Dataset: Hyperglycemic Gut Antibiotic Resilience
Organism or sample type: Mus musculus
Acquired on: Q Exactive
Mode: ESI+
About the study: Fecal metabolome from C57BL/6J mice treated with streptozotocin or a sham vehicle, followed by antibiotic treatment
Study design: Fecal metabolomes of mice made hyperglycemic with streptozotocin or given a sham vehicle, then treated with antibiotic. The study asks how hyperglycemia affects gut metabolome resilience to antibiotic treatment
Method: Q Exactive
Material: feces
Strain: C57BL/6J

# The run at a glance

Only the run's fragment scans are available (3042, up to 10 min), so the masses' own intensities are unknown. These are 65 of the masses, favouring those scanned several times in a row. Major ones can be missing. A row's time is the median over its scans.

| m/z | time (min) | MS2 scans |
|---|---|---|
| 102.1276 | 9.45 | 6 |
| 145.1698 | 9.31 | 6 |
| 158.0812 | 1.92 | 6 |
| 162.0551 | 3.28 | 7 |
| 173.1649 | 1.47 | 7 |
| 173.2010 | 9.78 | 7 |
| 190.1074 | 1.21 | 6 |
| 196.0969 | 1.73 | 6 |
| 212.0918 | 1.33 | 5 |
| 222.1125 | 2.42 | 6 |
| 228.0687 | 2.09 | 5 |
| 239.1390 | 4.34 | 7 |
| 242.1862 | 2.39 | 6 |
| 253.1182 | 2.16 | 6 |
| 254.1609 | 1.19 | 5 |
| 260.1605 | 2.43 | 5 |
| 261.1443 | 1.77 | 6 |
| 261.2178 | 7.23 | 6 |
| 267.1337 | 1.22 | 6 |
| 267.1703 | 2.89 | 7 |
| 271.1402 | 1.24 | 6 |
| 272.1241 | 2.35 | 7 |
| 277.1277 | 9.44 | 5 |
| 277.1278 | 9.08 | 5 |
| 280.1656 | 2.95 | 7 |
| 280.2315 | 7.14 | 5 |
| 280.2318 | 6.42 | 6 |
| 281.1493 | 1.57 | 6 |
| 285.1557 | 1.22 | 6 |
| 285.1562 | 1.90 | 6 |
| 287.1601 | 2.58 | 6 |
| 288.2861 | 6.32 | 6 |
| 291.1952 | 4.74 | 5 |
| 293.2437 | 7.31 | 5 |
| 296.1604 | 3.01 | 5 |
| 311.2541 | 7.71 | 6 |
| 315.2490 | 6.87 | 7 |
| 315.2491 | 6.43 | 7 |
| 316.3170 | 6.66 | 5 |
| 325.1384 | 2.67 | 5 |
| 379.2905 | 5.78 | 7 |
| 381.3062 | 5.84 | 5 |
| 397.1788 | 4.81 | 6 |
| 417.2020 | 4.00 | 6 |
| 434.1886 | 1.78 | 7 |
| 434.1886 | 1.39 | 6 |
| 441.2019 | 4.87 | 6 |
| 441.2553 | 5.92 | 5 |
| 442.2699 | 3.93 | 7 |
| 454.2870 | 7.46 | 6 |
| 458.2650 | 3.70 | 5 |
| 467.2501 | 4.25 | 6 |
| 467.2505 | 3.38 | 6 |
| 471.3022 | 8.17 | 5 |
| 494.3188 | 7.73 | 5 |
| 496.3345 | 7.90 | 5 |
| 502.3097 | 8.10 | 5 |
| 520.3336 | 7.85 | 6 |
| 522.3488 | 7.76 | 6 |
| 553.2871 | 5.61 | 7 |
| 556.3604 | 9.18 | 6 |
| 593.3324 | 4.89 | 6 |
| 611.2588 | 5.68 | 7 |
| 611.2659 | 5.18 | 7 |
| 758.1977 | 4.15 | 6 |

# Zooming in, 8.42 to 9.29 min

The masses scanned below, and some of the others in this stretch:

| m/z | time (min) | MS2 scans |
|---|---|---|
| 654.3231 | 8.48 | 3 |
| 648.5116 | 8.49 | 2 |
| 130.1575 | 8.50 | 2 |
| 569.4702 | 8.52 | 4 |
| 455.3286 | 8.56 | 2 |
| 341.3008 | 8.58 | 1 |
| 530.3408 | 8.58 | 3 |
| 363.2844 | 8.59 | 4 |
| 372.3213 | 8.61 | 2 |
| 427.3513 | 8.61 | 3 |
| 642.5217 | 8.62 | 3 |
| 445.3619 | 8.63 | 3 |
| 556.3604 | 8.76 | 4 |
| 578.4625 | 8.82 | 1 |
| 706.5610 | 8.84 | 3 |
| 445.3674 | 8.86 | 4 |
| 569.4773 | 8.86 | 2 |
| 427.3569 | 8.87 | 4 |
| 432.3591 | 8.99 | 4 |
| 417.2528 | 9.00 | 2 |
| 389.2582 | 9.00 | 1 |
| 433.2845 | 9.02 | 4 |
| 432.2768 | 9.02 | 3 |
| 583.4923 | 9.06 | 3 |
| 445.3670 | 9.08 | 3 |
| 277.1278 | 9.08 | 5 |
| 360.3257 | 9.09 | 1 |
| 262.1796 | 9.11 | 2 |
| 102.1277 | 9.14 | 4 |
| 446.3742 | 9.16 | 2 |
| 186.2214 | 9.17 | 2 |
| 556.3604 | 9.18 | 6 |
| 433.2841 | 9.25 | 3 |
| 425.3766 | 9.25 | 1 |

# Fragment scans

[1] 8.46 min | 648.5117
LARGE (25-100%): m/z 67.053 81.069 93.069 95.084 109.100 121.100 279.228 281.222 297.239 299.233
By mass alone: 67.053 C5H7+.

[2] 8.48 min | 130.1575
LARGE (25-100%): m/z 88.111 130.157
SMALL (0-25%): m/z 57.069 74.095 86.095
Losses from the precursor: C3H6 to 88.111, C4H8 to 74.095. By mass alone: 57.069 C4H9+.

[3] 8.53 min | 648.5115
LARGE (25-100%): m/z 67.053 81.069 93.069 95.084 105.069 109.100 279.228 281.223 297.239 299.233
By mass alone: 67.053 C5H7+.

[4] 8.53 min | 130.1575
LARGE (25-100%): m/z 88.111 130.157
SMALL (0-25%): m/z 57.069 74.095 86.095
Losses from the precursor: C3H6 to 88.111, C4H8 to 74.095. By mass alone: 57.069 C4H9+.

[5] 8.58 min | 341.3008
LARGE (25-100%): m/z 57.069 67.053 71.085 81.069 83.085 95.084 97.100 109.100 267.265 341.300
By mass alone: 83.085 C6H11+, 71.085 C5H11+, 67.053 C5H7+, 57.069 C4H9+.

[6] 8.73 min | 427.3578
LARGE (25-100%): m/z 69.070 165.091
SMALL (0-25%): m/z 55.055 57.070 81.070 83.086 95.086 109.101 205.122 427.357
Composition C29H47O2+; not identified further. (p = 0.99). Likely class: Prenol lipids.
Fragment ions:
- 427.357 C29H47O2+ (precursor)
- 205.122 C13H17O2+
- 165.091 C10H13O2+
- 109.101 C8H13+
- 95.086 C7H11+
- 83.086 C6H11+
- 81.070 C6H9+
- 69.070 C5H9+
- 57.070 C4H9+
- 55.055 C4H7+

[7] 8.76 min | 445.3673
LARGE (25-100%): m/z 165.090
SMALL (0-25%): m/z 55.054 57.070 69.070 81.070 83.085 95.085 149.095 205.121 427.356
Composition C29H49O3+; not identified further. (p = 1.00). Likely class: Prenol lipids.
Fragment ions:
- 427.356 C29H47O2+ loss of H2O
- 205.121 C13H17O2+
- 165.090 C10H13O2+
- 149.095 C10H13O+
- 95.085 C7H11+
- 83.085 C6H11+
- 81.070 C6H9+
- 69.070 C5H9+
- 57.070 C4H9+
- 55.054 C4H7+

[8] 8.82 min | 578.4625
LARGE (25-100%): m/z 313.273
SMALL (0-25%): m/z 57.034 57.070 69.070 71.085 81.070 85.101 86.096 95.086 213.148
Likely formula C31H60O8 ([M+NH4]+, ion C31H64NO8+). (p = 0.99).
Fragment ions:
- 313.273 C19H37O3+
- 213.148 C12H21O3+
- 95.086 C7H11+
- 85.101 C6H13+
- 81.070 C6H9+
- 71.085 C5H11+
- 69.070 C5H9+
- 57.070 C4H9+
- 57.034 C3H5O+

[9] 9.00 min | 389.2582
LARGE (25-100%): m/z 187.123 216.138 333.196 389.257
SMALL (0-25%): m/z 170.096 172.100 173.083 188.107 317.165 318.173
Tentative composition C26H33N2O+. (p = 0.55).
Fragment ions:
- 389.257 C26H33N2O+ (precursor)
- 333.196 C22H25N2O+ loss of C4H8
- 318.173 C21H22N2O+•
- 317.165 C21H21N2O+ loss of C5H12
- 216.138 C14H18NO+ loss of C12H15N
- 188.107 C12H14NO+
- 187.123 C12H15N2+
- 173.083 C11H11NO+•
- 172.100 C11H12N2+•
- 170.096 C12H12N+

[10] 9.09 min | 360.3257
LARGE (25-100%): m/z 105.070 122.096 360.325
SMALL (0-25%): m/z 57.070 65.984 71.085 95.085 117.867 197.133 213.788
Likely formula C24H41NO ([M+H]+, ion C24H42NO+). (p = 0.97). Likely class: Fatty Acyls.
Fragment ions:
- 360.325 C24H42NO+ (precursor)
- 122.096 C8H12N+
- 105.070 C8H9+
- 95.085 C7H11+
- 71.085 C5H11+
- 57.070 C4H9+

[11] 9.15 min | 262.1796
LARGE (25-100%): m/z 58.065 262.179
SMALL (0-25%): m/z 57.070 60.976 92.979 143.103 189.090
Composition C16H24NO2+; not identified further. (p = 1.00).
Fragment ions:
- 262.179 C16H24NO2+ (precursor)
- 189.090 C12H13O2+ loss of C4H11N
- 58.065 C3H8N+
- 57.070 C4H9+

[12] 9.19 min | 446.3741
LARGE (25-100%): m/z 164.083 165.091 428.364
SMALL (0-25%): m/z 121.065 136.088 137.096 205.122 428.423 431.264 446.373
C27H48N3O2+ fits the precursor's mass; [M+H]+ of C27H47N3O2. Structure not assigned.
Fragment ions:
- 446.373 C27H48N3O2+ (precursor)
- 428.364 C27H46N3O+ loss of H2O
- 205.122 C13H17O2+
- 165.091 C10H13O2+
- 164.083 C10H12O2+•
- 137.096 C9H13O+
- 136.088 C9H12O+•
- 121.065 C8H9O+

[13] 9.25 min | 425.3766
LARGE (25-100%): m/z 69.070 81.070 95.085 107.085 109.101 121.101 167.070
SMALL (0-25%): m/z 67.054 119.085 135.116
Composition C30H49O+; not identified further. (p = 1.00).
Fragment ions:
- 135.116 C10H15+
- 121.101 C9H13+
- 119.085 C9H11+
- 109.101 C8H13+
- 107.085 C8H11+
- 95.085 C7H11+
- 81.070 C6H9+
- 69.070 C5H9+
- 67.054 C5H7+

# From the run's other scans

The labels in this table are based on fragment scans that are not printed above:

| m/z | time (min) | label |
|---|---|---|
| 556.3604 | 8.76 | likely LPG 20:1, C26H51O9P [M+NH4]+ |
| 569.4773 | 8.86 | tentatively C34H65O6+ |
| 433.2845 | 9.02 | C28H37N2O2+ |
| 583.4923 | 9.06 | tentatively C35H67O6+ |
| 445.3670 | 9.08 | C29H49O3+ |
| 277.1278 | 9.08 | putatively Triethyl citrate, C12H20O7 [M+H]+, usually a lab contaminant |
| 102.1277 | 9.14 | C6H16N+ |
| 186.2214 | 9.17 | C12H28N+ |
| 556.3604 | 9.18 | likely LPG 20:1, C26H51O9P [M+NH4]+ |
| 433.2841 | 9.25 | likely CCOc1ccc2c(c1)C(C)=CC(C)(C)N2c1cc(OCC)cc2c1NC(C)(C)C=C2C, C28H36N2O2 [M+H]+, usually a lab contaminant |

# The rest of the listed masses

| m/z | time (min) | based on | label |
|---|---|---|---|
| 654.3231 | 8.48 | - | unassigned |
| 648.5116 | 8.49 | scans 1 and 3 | unassigned |
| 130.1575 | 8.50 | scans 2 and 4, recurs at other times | unassigned (perhaps background, or a peak's tail) |
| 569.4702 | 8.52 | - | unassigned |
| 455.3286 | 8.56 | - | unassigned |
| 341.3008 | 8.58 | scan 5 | unassigned |
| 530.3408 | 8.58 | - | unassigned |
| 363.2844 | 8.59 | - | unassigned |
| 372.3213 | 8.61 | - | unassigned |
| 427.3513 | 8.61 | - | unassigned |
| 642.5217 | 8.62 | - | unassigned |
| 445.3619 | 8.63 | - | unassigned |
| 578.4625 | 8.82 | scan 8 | probably C31H60O8 [M+NH4]+ |
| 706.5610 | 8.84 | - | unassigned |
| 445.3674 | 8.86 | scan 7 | C29H49O3+ |
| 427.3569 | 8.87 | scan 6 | C29H47O2+ |
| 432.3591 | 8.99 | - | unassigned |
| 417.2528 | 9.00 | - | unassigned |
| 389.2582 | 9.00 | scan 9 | tentatively C26H33N2O+ |
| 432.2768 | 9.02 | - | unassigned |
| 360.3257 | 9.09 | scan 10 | probably C24H41NO [M+H]+ |
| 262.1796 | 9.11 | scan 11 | C16H24NO2+ |
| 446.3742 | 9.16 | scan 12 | probably C27H47N3O2 [M+H]+ |
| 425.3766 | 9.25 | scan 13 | C30H49O+ |